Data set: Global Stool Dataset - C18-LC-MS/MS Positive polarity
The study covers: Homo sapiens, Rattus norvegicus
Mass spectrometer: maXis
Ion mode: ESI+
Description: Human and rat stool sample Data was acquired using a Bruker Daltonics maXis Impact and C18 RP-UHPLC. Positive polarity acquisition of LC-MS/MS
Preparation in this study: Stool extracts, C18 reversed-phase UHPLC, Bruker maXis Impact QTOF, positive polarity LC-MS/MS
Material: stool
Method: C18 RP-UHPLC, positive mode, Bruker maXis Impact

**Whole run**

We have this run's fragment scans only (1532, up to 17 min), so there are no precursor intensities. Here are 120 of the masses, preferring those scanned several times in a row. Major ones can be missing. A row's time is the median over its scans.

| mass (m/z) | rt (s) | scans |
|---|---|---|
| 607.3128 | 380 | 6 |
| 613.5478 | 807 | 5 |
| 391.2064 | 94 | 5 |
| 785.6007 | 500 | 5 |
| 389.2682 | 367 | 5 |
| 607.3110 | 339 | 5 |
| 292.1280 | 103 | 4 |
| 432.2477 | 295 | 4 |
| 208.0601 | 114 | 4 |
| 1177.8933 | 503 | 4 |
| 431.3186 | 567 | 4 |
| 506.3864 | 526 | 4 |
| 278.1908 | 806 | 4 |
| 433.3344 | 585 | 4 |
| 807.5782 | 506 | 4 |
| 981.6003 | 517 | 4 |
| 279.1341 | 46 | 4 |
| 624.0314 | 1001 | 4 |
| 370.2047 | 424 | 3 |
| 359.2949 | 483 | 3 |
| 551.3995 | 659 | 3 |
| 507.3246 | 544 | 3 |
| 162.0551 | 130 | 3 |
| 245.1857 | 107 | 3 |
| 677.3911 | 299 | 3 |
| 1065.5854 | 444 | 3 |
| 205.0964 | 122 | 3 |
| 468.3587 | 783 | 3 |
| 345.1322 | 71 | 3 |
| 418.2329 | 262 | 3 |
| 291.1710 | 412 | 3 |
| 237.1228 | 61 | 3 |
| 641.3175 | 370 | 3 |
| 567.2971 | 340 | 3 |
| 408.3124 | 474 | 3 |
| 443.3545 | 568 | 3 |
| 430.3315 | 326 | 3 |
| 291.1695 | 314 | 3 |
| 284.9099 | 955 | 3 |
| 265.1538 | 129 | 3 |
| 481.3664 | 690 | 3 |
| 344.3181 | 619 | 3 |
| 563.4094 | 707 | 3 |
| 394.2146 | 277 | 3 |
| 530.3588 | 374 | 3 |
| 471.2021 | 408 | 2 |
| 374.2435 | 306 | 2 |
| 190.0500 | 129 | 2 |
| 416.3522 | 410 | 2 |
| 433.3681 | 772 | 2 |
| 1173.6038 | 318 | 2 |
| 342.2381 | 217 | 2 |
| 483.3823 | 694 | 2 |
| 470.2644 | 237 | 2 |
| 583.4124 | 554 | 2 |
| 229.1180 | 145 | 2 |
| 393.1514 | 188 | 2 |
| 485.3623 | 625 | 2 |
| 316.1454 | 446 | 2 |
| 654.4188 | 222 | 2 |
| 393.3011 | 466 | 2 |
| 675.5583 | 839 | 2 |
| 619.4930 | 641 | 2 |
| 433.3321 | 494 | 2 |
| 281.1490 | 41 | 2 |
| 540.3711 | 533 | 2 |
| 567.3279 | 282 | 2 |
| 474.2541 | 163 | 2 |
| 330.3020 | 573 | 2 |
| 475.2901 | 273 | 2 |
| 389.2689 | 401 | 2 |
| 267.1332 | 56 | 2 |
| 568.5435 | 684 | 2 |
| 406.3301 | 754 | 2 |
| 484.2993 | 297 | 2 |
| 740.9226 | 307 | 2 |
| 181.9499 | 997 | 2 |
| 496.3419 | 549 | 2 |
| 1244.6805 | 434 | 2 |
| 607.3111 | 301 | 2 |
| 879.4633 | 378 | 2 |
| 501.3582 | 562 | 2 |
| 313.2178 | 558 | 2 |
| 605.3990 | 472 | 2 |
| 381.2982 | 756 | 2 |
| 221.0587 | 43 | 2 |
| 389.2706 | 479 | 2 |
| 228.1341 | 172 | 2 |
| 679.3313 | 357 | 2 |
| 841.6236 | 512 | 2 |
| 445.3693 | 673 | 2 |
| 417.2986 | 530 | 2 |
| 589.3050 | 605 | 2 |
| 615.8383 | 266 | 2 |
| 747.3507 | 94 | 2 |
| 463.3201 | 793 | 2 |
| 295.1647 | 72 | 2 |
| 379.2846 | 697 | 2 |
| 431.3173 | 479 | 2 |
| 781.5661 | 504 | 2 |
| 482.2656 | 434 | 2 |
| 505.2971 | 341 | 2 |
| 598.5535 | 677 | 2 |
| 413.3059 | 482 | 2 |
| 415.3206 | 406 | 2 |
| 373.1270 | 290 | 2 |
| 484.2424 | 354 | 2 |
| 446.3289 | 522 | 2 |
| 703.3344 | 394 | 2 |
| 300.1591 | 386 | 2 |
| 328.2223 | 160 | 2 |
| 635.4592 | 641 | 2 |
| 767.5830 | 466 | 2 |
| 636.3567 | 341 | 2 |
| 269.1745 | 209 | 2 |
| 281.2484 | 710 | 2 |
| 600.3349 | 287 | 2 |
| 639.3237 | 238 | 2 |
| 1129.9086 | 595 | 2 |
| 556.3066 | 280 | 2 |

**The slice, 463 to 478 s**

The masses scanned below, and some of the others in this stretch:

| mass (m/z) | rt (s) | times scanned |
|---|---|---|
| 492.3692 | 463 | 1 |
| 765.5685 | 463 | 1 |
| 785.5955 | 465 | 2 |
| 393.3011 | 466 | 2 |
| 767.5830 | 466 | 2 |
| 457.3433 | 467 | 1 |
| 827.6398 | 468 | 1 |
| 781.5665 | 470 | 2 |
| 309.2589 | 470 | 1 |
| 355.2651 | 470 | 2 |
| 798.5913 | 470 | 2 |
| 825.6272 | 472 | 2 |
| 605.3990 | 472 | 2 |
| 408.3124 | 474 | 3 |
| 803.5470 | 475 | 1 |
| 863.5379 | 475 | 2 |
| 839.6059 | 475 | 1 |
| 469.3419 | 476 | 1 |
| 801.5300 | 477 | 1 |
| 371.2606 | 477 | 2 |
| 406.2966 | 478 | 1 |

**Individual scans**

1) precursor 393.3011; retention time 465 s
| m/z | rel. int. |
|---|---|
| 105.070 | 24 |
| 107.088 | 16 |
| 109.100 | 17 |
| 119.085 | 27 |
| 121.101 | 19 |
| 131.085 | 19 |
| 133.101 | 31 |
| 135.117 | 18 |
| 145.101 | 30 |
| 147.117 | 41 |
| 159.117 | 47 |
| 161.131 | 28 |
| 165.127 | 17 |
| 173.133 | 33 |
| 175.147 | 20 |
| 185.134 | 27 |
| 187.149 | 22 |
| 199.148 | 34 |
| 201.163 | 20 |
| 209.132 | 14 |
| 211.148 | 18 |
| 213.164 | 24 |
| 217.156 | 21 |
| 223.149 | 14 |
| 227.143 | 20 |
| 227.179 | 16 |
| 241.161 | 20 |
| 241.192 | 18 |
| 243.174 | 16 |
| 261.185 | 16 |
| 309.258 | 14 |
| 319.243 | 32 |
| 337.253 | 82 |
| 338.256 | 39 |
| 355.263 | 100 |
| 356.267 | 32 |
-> Ion formula C24H41O4+; adduct and structure open.
Assigned peaks:
105.070 = C8H9+
109.100 = C8H13+
119.085 = C9H11+
121.101 = C9H13+
131.085 = C10H11+
133.101 = C10H13+
135.117 = C10H15+
145.101 = C11H13+
147.117 = C11H15+
159.117 = C12H15+
161.131 = C12H17+
165.127 = C11H17O+
173.133 = C13H17+
175.147 = C13H19+
185.134 = C14H17+
187.149 = C14H19+
199.148 = C15H19+
201.163 = C15H21+
209.132 = C16H17+
211.148 = C16H19+
213.164 = C16H21+
217.156 = C15H21O+
261.185 = C17H25O2+
309.258 = C23H33+

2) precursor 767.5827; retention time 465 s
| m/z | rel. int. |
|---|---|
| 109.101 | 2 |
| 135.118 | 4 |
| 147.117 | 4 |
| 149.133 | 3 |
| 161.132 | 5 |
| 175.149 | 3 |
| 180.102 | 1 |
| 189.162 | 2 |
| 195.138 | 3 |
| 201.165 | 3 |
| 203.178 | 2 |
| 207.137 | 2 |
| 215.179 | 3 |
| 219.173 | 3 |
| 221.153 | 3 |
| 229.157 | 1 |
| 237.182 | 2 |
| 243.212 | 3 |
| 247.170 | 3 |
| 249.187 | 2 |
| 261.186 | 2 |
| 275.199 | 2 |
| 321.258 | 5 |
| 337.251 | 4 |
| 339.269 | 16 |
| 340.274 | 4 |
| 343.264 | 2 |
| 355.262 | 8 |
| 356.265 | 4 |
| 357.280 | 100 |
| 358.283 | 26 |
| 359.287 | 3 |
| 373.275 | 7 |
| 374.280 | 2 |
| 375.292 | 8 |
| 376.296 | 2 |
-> Likely formula C48H78O7 ([M+H]+, ion C48H79O7+).
Possible structures for C48H78O7 [M+H]+ (probability):
0.12 CC(CCC(=O)OC1CCC2(C)C(C1)CC(O)C1C2CCC2(C)C(C(C)CCC(=O)O)CCC12)C1CCC2C3C(O)CC4CC(O)CCC4(C)C3CCC12C
0.08 CC(CCC(=O)OC1CCC2(C)C(CCC3C2CC(O)C2(C)C(C(C)CCC(=O)O)CCC32)C1)C1CCC2C3CCC4CC(O)CCC4(C)C3CC(O)C12C
0.03 CC(CCC(=O)O)C1CCC2C3C(O)CC4CC(OC(=O)CCC(C)C5CCC6C7CCC8CC(O)CCC8(C)C7CC(O)C56C)CCC4(C)C3CCC12C
0.03 CC(CCC(=O)OC1CCC2(C)C(C1)CC(O)C1C2CCC2(C)C(C(C)CCC(=O)O)CCC12)C1CCC2C3CC(O)C4CC(O)CCC4(C)C3CCC12C
0.03 CC(CCC(=O)OC1CC2CC(O)CCC2(C)C2CCC3(C)C(C(C)CCC(=O)O)CCC3C12)C1CCC2C3C(O)CC4CC(O)CCC4(C)C3CCC12C
0.71 none of these
Assigned peaks:
147.117 = C11H15+
161.132 = C12H17+
321.258 = C24H33+
339.269 = C24H35O+
355.262 = C24H35O2+
357.280 = C24H37O2+
373.275 = C24H37O3+
375.292 = C24H39O3+

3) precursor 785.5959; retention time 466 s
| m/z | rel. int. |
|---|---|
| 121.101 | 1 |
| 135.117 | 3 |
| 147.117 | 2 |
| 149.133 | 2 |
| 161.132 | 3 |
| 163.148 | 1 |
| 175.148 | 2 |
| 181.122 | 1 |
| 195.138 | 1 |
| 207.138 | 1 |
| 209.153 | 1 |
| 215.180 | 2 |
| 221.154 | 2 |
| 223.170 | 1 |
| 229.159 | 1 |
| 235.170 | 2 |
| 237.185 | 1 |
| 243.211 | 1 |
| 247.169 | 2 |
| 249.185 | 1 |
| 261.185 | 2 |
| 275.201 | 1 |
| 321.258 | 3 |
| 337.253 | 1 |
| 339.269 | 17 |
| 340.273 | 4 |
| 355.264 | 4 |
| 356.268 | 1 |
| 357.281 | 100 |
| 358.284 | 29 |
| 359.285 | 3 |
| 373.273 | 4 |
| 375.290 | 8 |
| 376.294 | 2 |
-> Ion formula C48H81O8+; adduct and structure open.
Assigned peaks:
339.269 = C24H35O+
355.264 = C24H35O2+
357.281 = C24H37O2+
375.290 = C24H39O3+

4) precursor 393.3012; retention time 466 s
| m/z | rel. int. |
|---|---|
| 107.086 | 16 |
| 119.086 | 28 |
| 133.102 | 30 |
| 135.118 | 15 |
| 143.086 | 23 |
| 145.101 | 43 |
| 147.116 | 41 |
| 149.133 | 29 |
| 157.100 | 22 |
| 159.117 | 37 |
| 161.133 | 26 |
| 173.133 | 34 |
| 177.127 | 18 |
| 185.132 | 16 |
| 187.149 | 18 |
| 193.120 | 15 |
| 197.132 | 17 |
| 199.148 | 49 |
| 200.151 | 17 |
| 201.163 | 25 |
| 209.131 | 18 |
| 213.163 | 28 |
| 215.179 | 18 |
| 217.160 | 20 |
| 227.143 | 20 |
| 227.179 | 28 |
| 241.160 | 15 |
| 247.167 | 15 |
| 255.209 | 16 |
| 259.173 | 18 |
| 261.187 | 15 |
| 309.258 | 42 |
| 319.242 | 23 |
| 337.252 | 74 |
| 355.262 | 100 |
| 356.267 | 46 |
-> Ion formula C24H41O4+; adduct and structure open.
Assigned peaks:
107.086 = C8H11+
119.086 = C9H11+
133.102 = C10H13+
135.118 = C10H15+
143.086 = C11H11+
145.101 = C11H13+
147.116 = C11H15+
149.133 = C11H17+
157.100 = C12H13+
159.117 = C12H15+
161.133 = C12H17+
173.133 = C13H17+
177.127 = C12H17O+
185.132 = C14H17+
187.149 = C14H19+
193.120 = C12H17O2+
197.132 = C15H17+
199.148 = C15H19+
201.163 = C15H21+
209.131 = C16H17+
213.163 = C16H21+
215.179 = C16H23+
217.160 = C15H21O+
247.167 = C16H23O2+
261.187 = C17H25O2+
309.258 = C23H33+

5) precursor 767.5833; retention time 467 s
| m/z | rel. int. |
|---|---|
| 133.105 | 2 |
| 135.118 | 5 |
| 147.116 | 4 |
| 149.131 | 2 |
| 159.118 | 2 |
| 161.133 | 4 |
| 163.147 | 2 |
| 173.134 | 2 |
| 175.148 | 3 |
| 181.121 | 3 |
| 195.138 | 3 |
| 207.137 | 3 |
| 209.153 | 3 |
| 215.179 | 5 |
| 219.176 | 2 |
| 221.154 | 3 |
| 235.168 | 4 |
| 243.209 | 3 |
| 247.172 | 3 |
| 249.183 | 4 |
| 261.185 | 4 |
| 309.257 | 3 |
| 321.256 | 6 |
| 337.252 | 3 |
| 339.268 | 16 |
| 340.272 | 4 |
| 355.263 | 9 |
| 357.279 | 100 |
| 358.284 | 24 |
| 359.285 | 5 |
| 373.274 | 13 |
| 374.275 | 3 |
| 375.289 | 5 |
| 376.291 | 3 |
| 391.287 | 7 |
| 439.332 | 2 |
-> Likely formula C48H78O7 ([M+H]+, ion C48H79O7+).
Possible structures for C48H78O7 [M+H]+ (probability):
0.12 CC(CCC(=O)OC1CCC2(C)C(C1)CC(O)C1C2CCC2(C)C(C(C)CCC(=O)O)CCC12)C1CCC2C3C(O)CC4CC(O)CCC4(C)C3CCC12C
0.08 CC(CCC(=O)OC1CCC2(C)C(CCC3C2CC(O)C2(C)C(C(C)CCC(=O)O)CCC32)C1)C1CCC2C3CCC4CC(O)CCC4(C)C3CC(O)C12C
0.03 CC(CCC(=O)O)C1CCC2C3C(O)CC4CC(OC(=O)CCC(C)C5CCC6C7CCC8CC(O)CCC8(C)C7CC(O)C56C)CCC4(C)C3CCC12C
0.03 CC(CCC(=O)OC1CCC2(C)C(C1)CC(O)C1C2CCC2(C)C(C(C)CCC(=O)O)CCC12)C1CCC2C3CC(O)C4CC(O)CCC4(C)C3CCC12C
0.03 CC(CCC(=O)OC1CC2CC(O)CCC2(C)C2CCC3(C)C(C(C)CCC(=O)O)CCC3C12)C1CCC2C3C(O)CC4CC(O)CCC4(C)C3CCC12C
0.71 none of these
Assigned peaks:
135.118 = C10H15+
147.116 = C11H15+
215.179 = C16H23+
235.168 = C15H23O2+
261.185 = C17H25O2+
321.256 = C24H33+
339.268 = C24H35O+
355.263 = C24H35O2+
357.279 = C24H37O2+
373.274 = C24H37O3+
375.289 = C24H39O3+
391.287 = C24H39O4+

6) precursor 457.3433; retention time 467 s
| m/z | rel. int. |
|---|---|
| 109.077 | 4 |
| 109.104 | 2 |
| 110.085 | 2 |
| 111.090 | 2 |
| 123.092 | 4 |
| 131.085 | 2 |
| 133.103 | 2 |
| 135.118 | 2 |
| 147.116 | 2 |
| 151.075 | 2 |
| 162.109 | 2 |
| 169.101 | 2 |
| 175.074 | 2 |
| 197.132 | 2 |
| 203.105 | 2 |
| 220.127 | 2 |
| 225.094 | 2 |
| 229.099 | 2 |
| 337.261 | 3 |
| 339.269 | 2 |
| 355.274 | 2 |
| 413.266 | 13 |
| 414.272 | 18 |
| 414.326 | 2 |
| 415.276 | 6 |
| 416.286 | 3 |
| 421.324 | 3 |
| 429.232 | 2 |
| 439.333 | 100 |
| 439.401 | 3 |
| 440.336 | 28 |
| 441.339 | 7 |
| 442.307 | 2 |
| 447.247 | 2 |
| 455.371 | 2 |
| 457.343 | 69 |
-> Likely formula C28H44N2O3 ([M+H]+, ion C28H45N2O3+).
Assigned peaks:
439.333 = C28H43N2O2+ (H2O lost)
457.343 = C28H45N2O3+ (precursor)

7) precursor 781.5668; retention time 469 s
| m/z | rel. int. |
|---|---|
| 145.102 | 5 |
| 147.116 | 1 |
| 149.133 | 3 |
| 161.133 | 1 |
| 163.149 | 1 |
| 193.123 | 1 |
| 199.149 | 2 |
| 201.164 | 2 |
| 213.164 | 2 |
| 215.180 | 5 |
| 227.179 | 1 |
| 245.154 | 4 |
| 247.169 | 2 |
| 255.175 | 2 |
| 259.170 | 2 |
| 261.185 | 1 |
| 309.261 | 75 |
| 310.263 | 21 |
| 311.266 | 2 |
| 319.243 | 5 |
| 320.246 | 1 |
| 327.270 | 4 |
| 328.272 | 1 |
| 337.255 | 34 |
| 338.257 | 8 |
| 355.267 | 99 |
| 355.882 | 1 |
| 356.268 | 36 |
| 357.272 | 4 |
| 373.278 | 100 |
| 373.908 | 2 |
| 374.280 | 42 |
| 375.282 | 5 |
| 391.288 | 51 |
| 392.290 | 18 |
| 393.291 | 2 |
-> Ion formula C48H77O8+; adduct and structure open.
Assigned peaks:
145.102 = C11H13+
215.180 = C16H23+
309.261 = C23H33+
319.243 = C24H31+
327.270 = C23H35O+
355.267 = C24H35O2+
373.278 = C24H37O3+
391.288 = C24H39O4+

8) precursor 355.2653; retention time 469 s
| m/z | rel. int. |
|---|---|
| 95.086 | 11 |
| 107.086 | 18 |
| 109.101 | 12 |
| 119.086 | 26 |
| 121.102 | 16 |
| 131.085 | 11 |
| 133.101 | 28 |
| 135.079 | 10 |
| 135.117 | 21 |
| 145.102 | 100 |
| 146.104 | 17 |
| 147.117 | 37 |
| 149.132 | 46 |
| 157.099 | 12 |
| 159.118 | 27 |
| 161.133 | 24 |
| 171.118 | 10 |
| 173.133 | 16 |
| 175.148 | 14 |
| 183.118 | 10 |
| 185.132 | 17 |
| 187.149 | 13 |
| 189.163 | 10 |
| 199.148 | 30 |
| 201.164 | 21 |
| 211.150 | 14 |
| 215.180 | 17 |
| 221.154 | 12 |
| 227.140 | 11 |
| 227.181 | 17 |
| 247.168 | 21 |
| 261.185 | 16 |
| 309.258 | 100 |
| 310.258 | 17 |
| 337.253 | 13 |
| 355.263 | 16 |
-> Ion formula C24H35O2+; adduct and structure open. Possibly formed in the source.
Assigned peaks:
95.086 = C7H11+
107.086 = C8H11+
109.101 = C8H13+
119.086 = C9H11+
121.102 = C9H13+
131.085 = C10H11+
133.101 = C10H13+
135.079 = C9H11O+
135.117 = C10H15+
145.102 = C11H13+
147.117 = C11H15+
149.132 = C11H17+
159.118 = C12H15+
161.133 = C12H17+
171.118 = C13H15+
173.133 = C13H17+
175.148 = C13H19+
183.118 = C14H15+
185.132 = C14H17+
187.149 = C14H19+
189.163 = C14H21+
199.148 = C15H19+
201.164 = C15H21+
211.150 = C16H19+
215.180 = C16H23+
221.154 = C14H21O2+
227.181 = C17H23+
247.168 = C16H23O2+
261.185 = C17H25O2+ (C7H10 lost)
309.258 = C23H33+ (CH2O2 lost)
337.253 = C24H33O+ (H2O lost)
355.263 = C24H35O2+ (precursor)

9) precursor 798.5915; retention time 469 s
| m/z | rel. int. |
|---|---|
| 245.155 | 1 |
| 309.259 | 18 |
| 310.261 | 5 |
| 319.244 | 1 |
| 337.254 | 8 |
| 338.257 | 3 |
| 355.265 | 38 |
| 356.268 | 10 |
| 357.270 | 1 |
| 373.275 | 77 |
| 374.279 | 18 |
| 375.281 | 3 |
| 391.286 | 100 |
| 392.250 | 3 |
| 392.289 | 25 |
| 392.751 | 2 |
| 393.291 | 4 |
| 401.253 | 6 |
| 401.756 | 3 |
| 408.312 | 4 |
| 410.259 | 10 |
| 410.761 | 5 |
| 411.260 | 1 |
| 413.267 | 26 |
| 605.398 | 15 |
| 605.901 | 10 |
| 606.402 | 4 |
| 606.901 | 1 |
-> Best ion formula, uncertain: C48H80NO8+. Another ion of the same compound would help confirm this.
Assigned peaks:
309.259 = C23H33+
337.254 = C24H33O+
355.265 = C24H35O2+
373.275 = C24H37O3+
391.286 = C24H39O4+
401.253 = C21H37O7+
413.267 = C26H37O4+
605.398 = C35H57O8+

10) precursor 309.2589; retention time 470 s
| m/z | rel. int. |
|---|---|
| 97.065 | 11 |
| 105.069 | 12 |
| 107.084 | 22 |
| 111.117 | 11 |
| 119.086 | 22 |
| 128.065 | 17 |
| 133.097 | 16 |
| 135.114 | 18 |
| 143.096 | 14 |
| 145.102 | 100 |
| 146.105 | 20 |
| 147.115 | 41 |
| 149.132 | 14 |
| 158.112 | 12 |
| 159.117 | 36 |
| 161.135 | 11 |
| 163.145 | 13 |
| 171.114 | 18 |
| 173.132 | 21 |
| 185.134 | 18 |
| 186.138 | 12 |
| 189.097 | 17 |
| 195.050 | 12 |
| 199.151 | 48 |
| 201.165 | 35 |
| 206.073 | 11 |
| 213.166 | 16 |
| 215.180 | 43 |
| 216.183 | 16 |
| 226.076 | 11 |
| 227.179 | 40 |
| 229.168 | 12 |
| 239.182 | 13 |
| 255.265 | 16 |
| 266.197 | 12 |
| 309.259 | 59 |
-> Best ion formula, uncertain: C23H33+. Possibly formed in the source.

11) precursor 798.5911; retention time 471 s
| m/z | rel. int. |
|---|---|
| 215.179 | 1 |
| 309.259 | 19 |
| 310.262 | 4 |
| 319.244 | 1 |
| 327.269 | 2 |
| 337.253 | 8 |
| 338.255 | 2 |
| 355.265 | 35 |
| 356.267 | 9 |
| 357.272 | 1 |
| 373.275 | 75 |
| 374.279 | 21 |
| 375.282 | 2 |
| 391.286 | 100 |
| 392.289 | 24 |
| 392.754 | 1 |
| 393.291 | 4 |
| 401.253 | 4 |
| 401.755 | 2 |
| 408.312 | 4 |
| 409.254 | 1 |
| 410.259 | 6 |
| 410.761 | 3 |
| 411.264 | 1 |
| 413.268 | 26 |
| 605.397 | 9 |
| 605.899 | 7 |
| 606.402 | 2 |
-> Best ion formula, uncertain: C48H80NO8+. Another ion of the same compound would help confirm this.
Assigned peaks:
309.259 = C23H33+
337.253 = C24H33O+
355.265 = C24H35O2+
373.275 = C24H37O3+
391.286 = C24H39O4+
401.253 = C21H37O7+
413.268 = C26H37O4+

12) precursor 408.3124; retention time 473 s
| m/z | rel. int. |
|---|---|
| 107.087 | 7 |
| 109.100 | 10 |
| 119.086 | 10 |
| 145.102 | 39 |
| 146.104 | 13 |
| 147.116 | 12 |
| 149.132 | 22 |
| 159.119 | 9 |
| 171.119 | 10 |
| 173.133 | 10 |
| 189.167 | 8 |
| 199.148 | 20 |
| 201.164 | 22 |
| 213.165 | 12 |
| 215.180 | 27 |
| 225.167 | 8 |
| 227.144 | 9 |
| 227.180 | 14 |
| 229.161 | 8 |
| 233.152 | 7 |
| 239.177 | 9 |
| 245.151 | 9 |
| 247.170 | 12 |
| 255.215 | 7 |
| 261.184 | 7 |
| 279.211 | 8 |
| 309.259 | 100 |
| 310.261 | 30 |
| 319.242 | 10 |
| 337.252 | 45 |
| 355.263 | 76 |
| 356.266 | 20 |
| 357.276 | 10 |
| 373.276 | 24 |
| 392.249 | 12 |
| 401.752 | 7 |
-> [M+NH4]+ of C24H38O4; best candidate, uncertain: 12-Ketolithocholic acid, CC(CCC(=O)O)C1CCC2C3CCC4CC(O)CCC4(C)C3CC(=O)C12C.
Possible structures for C24H38O4 [M+NH4]+ (probability):
0.57 12-Ketolithocholic acid, CC(CCC(=O)O)C1CCC2C3CCC4CC(O)CCC4(C)C3CC(=O)C12C
0.06 7beta-Hydroxy-12-oxo-5beta-cholan-24-oic Acid, CC(CCC(=O)O)C1CCC2C3C(O)CC4CCCCC4(C)C3CC(=O)C12C
0.06 7alpha-hydroxy-3-oxo-5beta-cholan-24-oate, CC(CCC(=O)O)C1CCC2C3C(O)CC4CC(=O)CCC4(C)C3CCC12C
0.31 none of these
Assigned peaks:
107.087 = C8H11+
109.100 = C8H13+
119.086 = C9H11+
145.102 = C11H13+
147.116 = C11H15+
149.132 = C11H17+
171.119 = C13H15+
173.133 = C13H17+
199.148 = C15H19+
201.164 = C15H21+
213.165 = C16H21+
215.180 = C16H23+
233.152 = C15H21O2+
247.170 = C16H23O2+
261.184 = C17H25O2+
279.211 = C21H27+
309.259 = C23H33+
319.242 = C24H31+
337.252 = C24H33O+
355.263 = C24H35O2+ (2 H2O + NH3 lost)
373.276 = C24H37O3+ (H2O + NH3 lost)

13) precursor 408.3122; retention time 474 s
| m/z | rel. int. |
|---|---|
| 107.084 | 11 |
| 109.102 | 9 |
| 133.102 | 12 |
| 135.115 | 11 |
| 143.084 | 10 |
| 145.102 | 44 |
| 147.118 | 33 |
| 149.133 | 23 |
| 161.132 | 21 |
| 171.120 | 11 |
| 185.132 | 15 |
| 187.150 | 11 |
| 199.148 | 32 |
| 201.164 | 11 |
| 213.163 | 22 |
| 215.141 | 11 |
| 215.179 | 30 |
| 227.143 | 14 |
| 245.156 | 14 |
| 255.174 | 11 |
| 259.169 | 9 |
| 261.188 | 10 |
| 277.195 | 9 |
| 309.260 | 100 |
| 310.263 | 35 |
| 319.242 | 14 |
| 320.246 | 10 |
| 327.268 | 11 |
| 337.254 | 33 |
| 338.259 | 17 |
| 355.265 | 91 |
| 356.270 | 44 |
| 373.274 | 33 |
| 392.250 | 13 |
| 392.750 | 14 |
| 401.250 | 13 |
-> [M+NH4]+ of C24H38O4; best candidate, uncertain: 12-Ketolithocholic acid, CC(CCC(=O)O)C1CCC2C3CCC4CC(O)CCC4(C)C3CC(=O)C12C. Class: Steroids and steroid derivatives.
Possible structures for C24H38O4 [M+NH4]+ (probability):
0.56 12-Ketolithocholic acid, CC(CCC(=O)O)C1CCC2C3CCC4CC(O)CCC4(C)C3CC(=O)C12C
0.07 7beta-Hydroxy-12-oxo-5beta-cholan-24-oic Acid, CC(CCC(=O)O)C1CCC2C3C(O)CC4CCCCC4(C)C3CC(=O)C12C
0.06 3a,7k-chenodeoxy-cholic-acid, CC(CCC(=O)O)C1CCC2C3C(=O)CC4CC(O)CCC4(C)C3CCC12C
0.31 none of these
Assigned peaks:
109.102 = C8H13+
133.102 = C10H13+
135.115 = C10H15+
143.084 = C11H11+
145.102 = C11H13+
147.118 = C11H15+
149.133 = C11H17+
161.132 = C12H17+
185.132 = C14H17+
187.150 = C14H19+
199.148 = C15H19+
201.164 = C15H21+
213.163 = C16H21+
215.141 = C15H19O+
215.179 = C16H23+
261.188 = C17H25O2+
277.195 = C21H25+
309.260 = C23H33+
319.242 = C24H31+
327.268 = C23H35O+
337.254 = C24H33O+
355.265 = C24H35O2+ (2 H2O + NH3 lost)
373.274 = C24H37O3+ (H2O + NH3 lost)

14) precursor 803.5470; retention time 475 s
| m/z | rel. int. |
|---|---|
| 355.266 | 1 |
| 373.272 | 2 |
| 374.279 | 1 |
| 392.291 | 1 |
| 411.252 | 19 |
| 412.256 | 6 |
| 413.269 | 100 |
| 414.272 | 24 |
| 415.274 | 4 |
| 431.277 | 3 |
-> Elutes with scan 12, and the two masses fit one molecule, C24H38O4, as [M+NH4]+ there and [2M+Na]+ here. The ion is then C48H76NaO8+.

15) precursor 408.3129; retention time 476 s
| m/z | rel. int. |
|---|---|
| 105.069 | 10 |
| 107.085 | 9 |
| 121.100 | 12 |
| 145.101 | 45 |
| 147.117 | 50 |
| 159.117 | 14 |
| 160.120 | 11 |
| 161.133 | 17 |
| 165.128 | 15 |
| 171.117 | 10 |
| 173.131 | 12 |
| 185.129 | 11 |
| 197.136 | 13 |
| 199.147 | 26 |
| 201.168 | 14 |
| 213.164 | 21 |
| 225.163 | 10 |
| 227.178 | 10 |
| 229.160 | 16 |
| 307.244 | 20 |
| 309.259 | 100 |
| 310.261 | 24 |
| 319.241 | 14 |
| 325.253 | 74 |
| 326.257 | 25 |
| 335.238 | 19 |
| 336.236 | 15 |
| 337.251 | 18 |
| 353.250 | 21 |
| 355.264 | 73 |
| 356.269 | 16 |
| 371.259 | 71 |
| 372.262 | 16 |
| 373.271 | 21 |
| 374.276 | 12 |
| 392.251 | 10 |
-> [M+NH4]+ of C24H38O4; probably 12-Ketolithocholic acid, CC(CCC(=O)O)C1CCC2C3CCC4CC(O)CCC4(C)C3CC(=O)C12C or a near isomer. Class: Steroids and steroid derivatives.
Possible structures for C24H38O4 [M+NH4]+ (probability):
0.39 12-Ketolithocholic acid, CC(CCC(=O)O)C1CCC2C3CCC4CC(O)CCC4(C)C3CC(=O)C12C
0.08 7alpha-hydroxy-3-oxo-5beta-cholan-24-oate, CC(CCC(=O)O)C1CCC2C3C(O)CC4CC(=O)CCC4(C)C3CCC12C
0.05 7beta-Hydroxy-12-oxo-5beta-cholan-24-oic Acid, CC(CCC(=O)O)C1CCC2C3C(O)CC4CCCCC4(C)C3CC(=O)C12C
0.03 CC(CCC(=O)O)C1CCC2C3CC(=O)C4CC(O)CCC4(C)C3CCC12C
0.45 none of these
Assigned peaks:
105.069 = C8H9+
107.085 = C8H11+
121.100 = C9H13+
145.101 = C11H13+
147.117 = C11H15+
159.117 = C12H15+
161.133 = C12H17+
165.128 = C11H17O+
171.117 = C13H15+
173.131 = C13H17+
199.147 = C15H19+
213.164 = C16H21+
307.244 = C23H31+
309.259 = C23H33+
319.241 = C24H31+
325.253 = C23H33O+
337.251 = C24H33O+
355.264 = C24H35O2+ (2 H2O + NH3 lost)
373.271 = C24H37O3+ (H2O + NH3 lost)

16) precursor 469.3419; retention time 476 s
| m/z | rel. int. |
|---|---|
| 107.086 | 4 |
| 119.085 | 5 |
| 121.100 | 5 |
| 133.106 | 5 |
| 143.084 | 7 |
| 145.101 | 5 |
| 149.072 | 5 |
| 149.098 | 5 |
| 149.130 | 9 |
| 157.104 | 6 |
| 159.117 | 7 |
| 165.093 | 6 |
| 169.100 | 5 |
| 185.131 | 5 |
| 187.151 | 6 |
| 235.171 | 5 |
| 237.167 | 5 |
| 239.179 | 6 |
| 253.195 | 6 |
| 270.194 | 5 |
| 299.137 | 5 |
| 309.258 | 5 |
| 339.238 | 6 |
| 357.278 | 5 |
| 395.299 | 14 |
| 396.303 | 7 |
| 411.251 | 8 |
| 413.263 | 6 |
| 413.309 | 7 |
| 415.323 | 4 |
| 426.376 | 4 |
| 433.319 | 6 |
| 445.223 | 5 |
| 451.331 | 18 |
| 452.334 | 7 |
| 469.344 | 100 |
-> Mass differences fit H2O to 451.331, 2 H2O to 433.319. Fragments with one fitting formula: 107.086 C8H11+. No confident formula. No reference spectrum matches.

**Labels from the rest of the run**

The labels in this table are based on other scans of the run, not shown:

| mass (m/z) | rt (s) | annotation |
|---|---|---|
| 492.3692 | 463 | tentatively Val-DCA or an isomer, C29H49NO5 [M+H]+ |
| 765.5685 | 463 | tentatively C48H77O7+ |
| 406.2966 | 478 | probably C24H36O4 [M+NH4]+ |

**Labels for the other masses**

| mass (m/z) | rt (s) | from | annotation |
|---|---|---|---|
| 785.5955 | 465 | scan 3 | C48H81O8+ |
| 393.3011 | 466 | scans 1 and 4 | C24H41O4+ |
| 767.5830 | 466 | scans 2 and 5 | probably C48H78O7 [M+H]+ |
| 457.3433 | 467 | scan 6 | probably C28H44N2O3 [M+H]+ |
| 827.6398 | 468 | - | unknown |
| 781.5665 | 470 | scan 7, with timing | probably [2M+H]+ of the molecule that gives 408.3124 (likely 12-Ketolithocholic acid or an isomer) |
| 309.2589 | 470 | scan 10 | tentatively C23H33+ |
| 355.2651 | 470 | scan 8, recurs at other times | C24H35O2+ (perhaps background, or a peak's tail) |
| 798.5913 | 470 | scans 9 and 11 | tentatively C48H80NO8+ |
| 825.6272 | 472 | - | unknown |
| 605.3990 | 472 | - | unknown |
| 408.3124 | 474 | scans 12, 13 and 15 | likely 12-Ketolithocholic acid or an isomer, C24H38O4 [M+NH4]+ |
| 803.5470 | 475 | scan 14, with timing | probably [2M+Na]+ of the molecule that gives 408.3124 (likely 12-Ketolithocholic acid or an isomer) |
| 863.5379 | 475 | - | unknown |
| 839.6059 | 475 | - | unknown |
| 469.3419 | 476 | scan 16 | unknown |
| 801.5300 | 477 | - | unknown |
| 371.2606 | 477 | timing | probably [M+H-H2O]+ of the molecule that gives 406.2966 (C24H36O4) |

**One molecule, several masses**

- At 474 s, 3 masses probably come from one molecule, likely 12-Ketolithocholic acid or an isomer (C24H38O4): 408.3124 [M+NH4]+, 781.5665 [2M+H]+ and 803.5470 [2M+Na]+.
- At 478 s, 2 masses probably come from one molecule, C24H36O4: 406.2966 [M+NH4]+ and 371.2606 [M+H-H2O]+.